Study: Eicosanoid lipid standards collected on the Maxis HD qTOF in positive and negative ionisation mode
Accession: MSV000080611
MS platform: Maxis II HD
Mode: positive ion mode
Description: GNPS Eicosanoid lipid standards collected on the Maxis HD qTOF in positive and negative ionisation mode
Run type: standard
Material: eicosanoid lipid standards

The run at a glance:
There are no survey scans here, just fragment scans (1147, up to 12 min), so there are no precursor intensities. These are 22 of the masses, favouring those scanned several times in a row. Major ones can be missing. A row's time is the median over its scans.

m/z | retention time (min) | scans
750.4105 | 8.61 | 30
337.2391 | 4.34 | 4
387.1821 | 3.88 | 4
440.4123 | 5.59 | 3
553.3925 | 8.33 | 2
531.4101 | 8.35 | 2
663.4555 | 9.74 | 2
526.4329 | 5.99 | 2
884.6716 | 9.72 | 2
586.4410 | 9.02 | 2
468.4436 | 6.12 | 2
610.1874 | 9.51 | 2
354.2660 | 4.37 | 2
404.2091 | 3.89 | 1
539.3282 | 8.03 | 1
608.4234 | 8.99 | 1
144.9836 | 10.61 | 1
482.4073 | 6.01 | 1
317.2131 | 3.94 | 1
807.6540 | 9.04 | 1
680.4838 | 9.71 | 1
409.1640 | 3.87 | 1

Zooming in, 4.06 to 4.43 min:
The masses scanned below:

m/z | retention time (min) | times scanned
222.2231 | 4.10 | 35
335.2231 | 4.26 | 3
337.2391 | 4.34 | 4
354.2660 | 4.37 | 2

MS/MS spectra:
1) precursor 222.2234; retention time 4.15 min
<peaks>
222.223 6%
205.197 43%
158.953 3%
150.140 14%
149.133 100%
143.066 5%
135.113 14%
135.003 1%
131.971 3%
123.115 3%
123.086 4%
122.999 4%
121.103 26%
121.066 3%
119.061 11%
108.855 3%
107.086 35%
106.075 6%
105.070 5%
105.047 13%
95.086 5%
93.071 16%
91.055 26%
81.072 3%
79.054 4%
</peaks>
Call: Ion formula C15H28N+; adduct and structure open.
Annotated peaks: m/z 222.223 C15H28N+ (precursor); m/z 205.197 C15H25+; m/z 149.133 C11H17+; m/z 121.103 C9H13+; m/z 107.086 C8H11+; m/z 105.070 C8H9+; m/z 95.086 C7H11+; m/z 93.071 C7H9+; m/z 91.055 C7H7+; m/z 79.054 C6H7+

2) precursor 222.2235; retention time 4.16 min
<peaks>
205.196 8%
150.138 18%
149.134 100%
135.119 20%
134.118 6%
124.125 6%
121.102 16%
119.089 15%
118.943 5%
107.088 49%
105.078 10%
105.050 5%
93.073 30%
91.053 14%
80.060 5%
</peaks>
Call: Ion formula C15H28N+; adduct and structure open.
Annotated peaks: m/z 205.196 C15H25+; m/z 149.134 C11H17+; m/z 135.119 C10H15+; m/z 121.102 C9H13+; m/z 107.088 C8H11+; m/z 91.053 C7H7+

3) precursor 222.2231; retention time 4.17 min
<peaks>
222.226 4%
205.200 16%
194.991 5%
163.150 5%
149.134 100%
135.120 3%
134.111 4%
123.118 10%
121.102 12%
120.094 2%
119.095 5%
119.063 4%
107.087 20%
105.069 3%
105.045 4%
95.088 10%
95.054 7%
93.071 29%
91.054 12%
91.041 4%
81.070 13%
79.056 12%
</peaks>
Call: Ion formula C15H28N+; adduct and structure open.
Annotated peaks: m/z 163.150 C12H19+; m/z 149.134 C11H17+; m/z 123.118 C9H15+; m/z 121.102 C9H13+; m/z 107.087 C8H11+; m/z 93.071 C7H9+; m/z 91.054 C7H7+; m/z 81.070 C6H9+; m/z 79.056 C6H7+

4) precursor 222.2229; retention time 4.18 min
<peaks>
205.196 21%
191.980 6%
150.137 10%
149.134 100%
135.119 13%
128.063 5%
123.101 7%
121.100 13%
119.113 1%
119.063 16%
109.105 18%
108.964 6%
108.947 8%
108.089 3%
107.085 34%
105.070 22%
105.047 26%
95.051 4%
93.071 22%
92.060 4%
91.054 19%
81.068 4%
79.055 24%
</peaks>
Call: Ion formula C15H28N+; adduct and structure open.
Annotated peaks: m/z 205.196 C15H25+; m/z 149.134 C11H17+; m/z 135.119 C10H15+; m/z 107.085 C8H11+; m/z 105.070 C8H9+; m/z 93.071 C7H9+; m/z 91.054 C7H7+; m/z 79.055 C6H7+

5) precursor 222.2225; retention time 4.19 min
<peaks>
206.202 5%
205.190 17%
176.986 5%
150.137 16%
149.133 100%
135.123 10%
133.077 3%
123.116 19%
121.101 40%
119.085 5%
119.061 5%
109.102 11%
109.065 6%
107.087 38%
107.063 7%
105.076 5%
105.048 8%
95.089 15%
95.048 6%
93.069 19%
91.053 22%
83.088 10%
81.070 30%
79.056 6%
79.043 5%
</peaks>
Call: Ion formula C15H28N+; adduct and structure open.
Annotated peaks: m/z 149.133 C11H17+; m/z 123.116 C9H15+; m/z 121.101 C9H13+; m/z 119.085 C9H11+; m/z 109.102 C8H13+; m/z 107.087 C8H11+; m/z 93.069 C7H9+; m/z 91.053 C7H7+; m/z 81.070 C6H9+; m/z 79.056 C6H7+

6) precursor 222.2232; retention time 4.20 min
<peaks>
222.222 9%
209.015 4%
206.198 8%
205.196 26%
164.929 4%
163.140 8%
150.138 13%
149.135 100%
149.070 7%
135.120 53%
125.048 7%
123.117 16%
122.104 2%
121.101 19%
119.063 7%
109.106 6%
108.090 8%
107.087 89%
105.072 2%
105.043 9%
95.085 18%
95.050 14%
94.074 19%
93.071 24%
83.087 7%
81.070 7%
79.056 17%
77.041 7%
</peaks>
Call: Ion formula C15H28N+; adduct and structure open.
Annotated peaks: m/z 222.222 C15H28N+ (precursor); m/z 205.196 C15H25+; m/z 149.135 C11H17+; m/z 123.117 C9H15+; m/z 121.101 C9H13+; m/z 107.087 C8H11+; m/z 95.085 C7H11+; m/z 93.071 C7H9+; m/z 83.087 C6H11+; m/z 81.070 C6H9+; m/z 77.041 C6H5+

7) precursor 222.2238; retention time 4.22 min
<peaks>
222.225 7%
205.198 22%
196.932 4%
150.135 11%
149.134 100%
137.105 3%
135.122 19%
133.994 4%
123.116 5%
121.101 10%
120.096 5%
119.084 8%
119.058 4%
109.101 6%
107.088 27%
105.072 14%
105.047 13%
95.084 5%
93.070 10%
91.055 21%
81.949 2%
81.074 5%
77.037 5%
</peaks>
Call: Ion formula C15H28N+; adduct and structure open.
Annotated peaks: m/z 222.225 C15H28N+ (precursor); m/z 205.198 C15H25+; m/z 149.134 C11H17+; m/z 123.116 C9H15+; m/z 121.101 C9H13+; m/z 109.101 C8H13+; m/z 107.088 C8H11+; m/z 105.072 C8H9+; m/z 95.084 C7H11+; m/z 93.070 C7H9+; m/z 91.055 C7H7+

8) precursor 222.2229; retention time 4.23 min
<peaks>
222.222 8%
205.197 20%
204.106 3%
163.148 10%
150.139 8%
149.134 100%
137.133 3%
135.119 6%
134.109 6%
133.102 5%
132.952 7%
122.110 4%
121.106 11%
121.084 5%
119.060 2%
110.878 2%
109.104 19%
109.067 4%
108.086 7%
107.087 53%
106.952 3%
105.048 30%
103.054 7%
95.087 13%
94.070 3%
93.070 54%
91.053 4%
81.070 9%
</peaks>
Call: Ion formula C15H28N+; adduct and structure open.
Annotated peaks: m/z 222.222 C15H28N+ (precursor); m/z 205.197 C15H25+; m/z 163.148 C12H19+; m/z 149.134 C11H17+; m/z 135.119 C10H15+; m/z 107.087 C8H11+; m/z 95.087 C7H11+; m/z 93.070 C7H9+; m/z 81.070 C6H9+

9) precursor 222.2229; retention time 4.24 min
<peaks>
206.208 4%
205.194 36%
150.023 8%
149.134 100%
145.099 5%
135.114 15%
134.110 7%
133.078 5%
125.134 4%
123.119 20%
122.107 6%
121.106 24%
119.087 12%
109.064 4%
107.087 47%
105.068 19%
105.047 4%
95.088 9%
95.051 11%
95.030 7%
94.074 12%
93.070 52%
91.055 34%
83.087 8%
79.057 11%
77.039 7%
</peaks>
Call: Ion formula C15H28N+; adduct and structure open.
Annotated peaks: m/z 149.134 C11H17+; m/z 125.134 C9H17+; m/z 123.119 C9H15+; m/z 119.087 C9H11+; m/z 107.087 C8H11+; m/z 95.088 C7H11+; m/z 93.070 C7H9+; m/z 91.055 C7H7+; m/z 83.087 C6H11+; m/z 77.039 C6H5+

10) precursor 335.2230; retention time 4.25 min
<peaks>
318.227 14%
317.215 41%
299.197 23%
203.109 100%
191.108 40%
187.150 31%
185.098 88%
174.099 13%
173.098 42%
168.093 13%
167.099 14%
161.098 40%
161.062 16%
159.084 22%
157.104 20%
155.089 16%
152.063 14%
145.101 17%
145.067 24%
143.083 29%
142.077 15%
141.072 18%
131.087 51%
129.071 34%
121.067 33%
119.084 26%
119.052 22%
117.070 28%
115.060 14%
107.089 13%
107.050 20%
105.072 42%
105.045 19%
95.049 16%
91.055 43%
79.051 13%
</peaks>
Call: Ion C20H31O4+, likely [M+H]+ of C20H30O4; structure open.
Annotated peaks: m/z 317.215 C20H29O3+; m/z 203.109 C13H15O2+; m/z 191.108 C12H15O2+; m/z 187.150 C14H19+; m/z 173.098 C12H13O+; m/z 161.098 C11H13O+; m/z 161.062 C10H9O2+; m/z 145.101 C11H13+; m/z 145.067 C10H9O+; m/z 141.072 C11H9+; m/z 131.087 C10H11+; m/z 129.071 C10H9+; m/z 117.070 C9H9+; m/z 107.050 C7H7O+; m/z 105.072 C8H9+; m/z 95.049 C6H7O+; m/z 91.055 C7H7+

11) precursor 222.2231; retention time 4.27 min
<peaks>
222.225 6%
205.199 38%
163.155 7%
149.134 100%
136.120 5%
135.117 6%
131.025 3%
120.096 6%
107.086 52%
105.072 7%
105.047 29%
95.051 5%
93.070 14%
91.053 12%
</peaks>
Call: Ion formula C15H28N+; adduct and structure open.
Annotated peaks: m/z 222.225 C15H28N+ (precursor); m/z 149.134 C11H17+; m/z 135.117 C10H15+; m/z 107.086 C8H11+; m/z 105.072 C8H9+; m/z 93.070 C7H9+; m/z 91.053 C7H7+

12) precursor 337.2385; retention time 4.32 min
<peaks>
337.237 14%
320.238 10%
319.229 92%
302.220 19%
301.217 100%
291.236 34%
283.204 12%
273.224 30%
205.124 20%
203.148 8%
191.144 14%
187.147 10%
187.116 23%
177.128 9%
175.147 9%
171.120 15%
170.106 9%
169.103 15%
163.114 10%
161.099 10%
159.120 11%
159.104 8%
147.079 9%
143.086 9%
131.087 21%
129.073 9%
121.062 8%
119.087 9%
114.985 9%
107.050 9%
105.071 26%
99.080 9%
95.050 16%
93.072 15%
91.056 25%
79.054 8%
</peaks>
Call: Ion formula C20H33O4+; adduct and structure open.
Annotated peaks: m/z 337.237 C20H33O4+ (precursor); m/z 319.229 C20H31O3+; m/z 301.217 C20H29O2+; m/z 291.236 C19H31O2+; m/z 273.224 C19H29O+; m/z 205.124 C13H17O2+; m/z 191.144 C13H19O+; m/z 177.128 C12H17O+; m/z 169.103 C13H13+; m/z 163.114 C11H15O+; m/z 161.099 C11H13O+; m/z 159.104 C8H15O3+; m/z 143.086 C11H11+; m/z 131.087 C10H11+; m/z 119.087 C9H11+; m/z 107.050 C7H7O+; m/z 105.071 C8H9+; m/z 99.080 C6H11O+; m/z 95.050 C6H7O+; m/z 93.072 C7H9+; m/z 91.056 C7H7+; m/z 79.054 C6H7+

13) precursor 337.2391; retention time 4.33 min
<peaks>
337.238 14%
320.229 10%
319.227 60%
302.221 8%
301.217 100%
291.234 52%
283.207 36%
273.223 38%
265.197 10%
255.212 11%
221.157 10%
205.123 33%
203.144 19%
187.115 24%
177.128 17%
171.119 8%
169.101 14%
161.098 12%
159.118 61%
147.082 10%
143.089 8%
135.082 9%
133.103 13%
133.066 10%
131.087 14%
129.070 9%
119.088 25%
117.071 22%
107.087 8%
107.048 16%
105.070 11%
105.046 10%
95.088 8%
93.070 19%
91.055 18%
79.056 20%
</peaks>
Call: Ion C20H33O4+, likely [M+H]+ of C20H32O4; structure open.
Possible structures for C20H32O4 [M+H]+ (probability): PGB1, CCCCCC(O)C=CC1=C(CCCCCCC(=O)O)C(=O)CC1, p=0.49; other, p=0.51
Annotated peaks: m/z 337.238 C20H33O4+ (precursor); m/z 319.227 C20H31O3+; m/z 301.217 C20H29O2+; m/z 291.234 C19H31O2+; m/z 283.207 C20H27O+; m/z 273.223 C19H29O+; m/z 265.197 C20H25+; m/z 255.212 C19H27+; m/z 221.157 C14H21O2+; m/z 205.123 C13H17O2+; m/z 203.144 C14H19O+; m/z 177.128 C12H17O+; m/z 171.119 C13H15+; m/z 169.101 C13H13+; m/z 161.098 C11H13O+; m/z 159.118 C12H15+; m/z 147.082 C10H11O+; m/z 135.082 C9H11O+; m/z 133.103 C10H13+; m/z 133.066 C9H9O+; m/z 131.087 C10H11+; m/z 129.070 C10H9+; m/z 119.088 C9H11+; m/z 117.071 C9H9+; m/z 107.087 C8H11+; m/z 107.048 C7H7O+; m/z 105.070 C8H9+; m/z 95.088 C7H11+; m/z 93.070 C7H9+; m/z 91.055 C7H7+; m/z 79.056 C6H7+

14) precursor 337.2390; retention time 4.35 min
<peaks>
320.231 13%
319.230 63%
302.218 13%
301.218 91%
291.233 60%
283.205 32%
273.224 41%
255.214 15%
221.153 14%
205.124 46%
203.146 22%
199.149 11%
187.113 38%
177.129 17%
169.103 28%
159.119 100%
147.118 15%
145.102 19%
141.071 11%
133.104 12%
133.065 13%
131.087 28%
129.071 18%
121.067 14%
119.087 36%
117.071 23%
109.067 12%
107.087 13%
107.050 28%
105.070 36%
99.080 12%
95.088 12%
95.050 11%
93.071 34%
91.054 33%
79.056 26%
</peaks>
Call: Ion C20H33O4+, likely [M+H]+ of C20H32O4; structure open.
Possible structures for C20H32O4 [M+H]+ (probability): PGB1, CCCCCC(O)C=CC1=C(CCCCCCC(=O)O)C(=O)CC1, p=0.49; other, p=0.51
Annotated peaks: m/z 319.230 C20H31O3+; m/z 301.218 C20H29O2+; m/z 291.233 C19H31O2+; m/z 283.205 C20H27O+; m/z 273.224 C19H29O+; m/z 255.214 C19H27+; m/z 221.153 C14H21O2+; m/z 205.124 C13H17O2+; m/z 203.146 C14H19O+; m/z 177.129 C12H17O+; m/z 169.103 C13H13+; m/z 159.119 C12H15+; m/z 147.118 C11H15+; m/z 145.102 C11H13+; m/z 141.071 C11H9+; m/z 133.065 C9H9O+; m/z 131.087 C10H11+; m/z 129.071 C10H9+; m/z 121.067 C8H9O+; m/z 119.087 C9H11+; m/z 117.071 C9H9+; m/z 109.067 C7H9O+; m/z 107.087 C8H11+; m/z 107.050 C7H7O+; m/z 105.070 C8H9+; m/z 99.080 C6H11O+; m/z 95.088 C7H11+; m/z 95.050 C6H7O+; m/z 93.071 C7H9+; m/z 91.054 C7H7+; m/z 79.056 C6H7+

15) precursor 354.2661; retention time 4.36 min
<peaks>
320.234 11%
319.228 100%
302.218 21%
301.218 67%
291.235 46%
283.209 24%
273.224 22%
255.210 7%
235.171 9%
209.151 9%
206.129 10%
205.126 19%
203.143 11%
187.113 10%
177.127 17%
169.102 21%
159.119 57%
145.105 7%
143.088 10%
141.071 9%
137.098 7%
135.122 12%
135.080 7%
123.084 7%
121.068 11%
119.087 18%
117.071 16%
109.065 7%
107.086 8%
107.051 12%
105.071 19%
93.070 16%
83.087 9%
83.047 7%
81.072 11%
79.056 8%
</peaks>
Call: Elutes with scan 13, and the two masses fit one molecule, C20H32O4, as [M+H]+ there and [M+NH4]+ here. Level 2: C20H32O4 | [M+NH4]+ | CCCCC1C(=O)CCC2C(CCCCCCC(=O)O)C(=O)CC12.
Annotated peaks: m/z 319.228 C20H31O3+; m/z 301.218 C20H29O2+; m/z 291.235 C19H31O2+ (piece *CCCCCCC1C(=O)CC2C(CCCC)C(=O)CCC12); m/z 283.209 C20H27O+; m/z 273.224 C19H29O+; m/z 235.171 C15H23O2+ (piece *CCC1C(=O)CC2C(CCCC)C(=O)CCC12); m/z 187.113 C13H15O+; m/z 177.127 C12H17O+; m/z 169.102 C13H13+; m/z 159.119 C12H15+; m/z 141.071 C11H9+; m/z 137.098 C9H13O+; m/z 135.080 C9H11O+; m/z 119.087 C9H11+; m/z 117.071 C9H9+; m/z 109.065 C7H9O+; m/z 107.086 C8H11+; m/z 107.051 C7H7O+; m/z 105.071 C8H9+; m/z 93.070 C7H9+; m/z 83.087 C6H11+; m/z 81.072 C6H9+; m/z 79.056 C6H7+

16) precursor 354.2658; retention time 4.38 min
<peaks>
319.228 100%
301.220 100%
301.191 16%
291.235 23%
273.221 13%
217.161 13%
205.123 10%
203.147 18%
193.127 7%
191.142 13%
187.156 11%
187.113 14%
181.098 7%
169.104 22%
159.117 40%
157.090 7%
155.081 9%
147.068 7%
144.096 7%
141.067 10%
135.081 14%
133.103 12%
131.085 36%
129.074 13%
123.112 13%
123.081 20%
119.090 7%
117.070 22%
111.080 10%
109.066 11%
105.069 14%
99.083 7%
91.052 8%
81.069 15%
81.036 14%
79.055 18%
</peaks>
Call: Elutes with scan 13, and together they fit one molecule, C20H32O4, as [M+H]+ there and [M+NH4]+ here. The ion is then C20H36NO4+.
Possible structures for C20H32O4 [M+NH4]+ (probability): Bicyclo Prostaglandin E1, CCCCC1C(=O)CCC2C(CCCCCCC(=O)O)C(=O)CC12, p=0.37; other, p=0.63
Annotated peaks: m/z 319.228 C20H31O3+; m/z 301.220 C20H29O2+; m/z 291.235 C19H31O2+; m/z 273.221 C19H29O+; m/z 187.113 C13H15O+; m/z 159.117 C12H15+; m/z 147.068 C6H11O4+; m/z 135.081 C9H11O+; m/z 133.103 C10H13+; m/z 131.085 C10H11+; m/z 123.081 C8H11O+; m/z 117.070 C9H9+; m/z 111.080 C7H11O+; m/z 109.066 C7H9O+; m/z 105.069 C8H9+; m/z 81.069 C6H9+; m/z 79.055 C6H7+

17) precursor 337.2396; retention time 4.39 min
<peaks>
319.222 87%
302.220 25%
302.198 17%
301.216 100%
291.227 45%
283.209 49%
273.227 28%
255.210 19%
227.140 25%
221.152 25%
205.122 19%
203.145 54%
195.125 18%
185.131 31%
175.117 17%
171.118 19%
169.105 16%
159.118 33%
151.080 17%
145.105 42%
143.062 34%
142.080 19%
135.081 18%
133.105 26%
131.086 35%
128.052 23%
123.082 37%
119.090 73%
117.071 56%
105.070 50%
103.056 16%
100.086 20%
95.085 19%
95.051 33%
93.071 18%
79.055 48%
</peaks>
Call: Elutes with scan 15, and the two masses fit one molecule, C20H32O4, as [M+NH4]+ there and [M+H]+ here. The ion is then C20H33O4+.
Annotated peaks: m/z 301.216 C20H29O2+; m/z 283.209 C20H27O+; m/z 255.210 C19H27+; m/z 205.122 C13H17O2+; m/z 203.145 C14H19O+; m/z 171.118 C13H15+; m/z 159.118 C12H15+; m/z 135.081 C9H11O+; m/z 131.086 C10H11+; m/z 123.082 C8H11O+; m/z 117.071 C9H9+; m/z 105.070 C8H9+; m/z 103.056 C8H7+; m/z 95.085 C7H11+; m/z 95.051 C6H7O+; m/z 93.071 C7H9+; m/z 79.055 C6H7+

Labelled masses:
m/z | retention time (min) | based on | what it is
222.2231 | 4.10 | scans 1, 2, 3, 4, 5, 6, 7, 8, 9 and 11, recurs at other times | C15H28N+ (perhaps background, or a peak's tail)
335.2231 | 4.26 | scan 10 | probably C20H30O4 [M+H]+
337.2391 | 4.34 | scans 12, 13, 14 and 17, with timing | probably [M+H]+ of the molecule that gives 354.2660 (putatively CCCCC1C(=O)CCC2C(CCCCCCC(=O)O)C(=O)CC12)
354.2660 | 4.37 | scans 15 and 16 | putatively CCCCC1C(=O)CCC2C(CCCCCCC(=O)O)C(=O)CC12, C20H32O4 [M+NH4]+

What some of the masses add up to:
- At 4.37 min, 2 masses probably come from one molecule, putatively CCCCC1C(=O)CCC2C(CCCCCCC(=O)O)C(=O)CC12 (C20H32O4): 354.2660 [M+NH4]+ and 337.2391 [M+H]+.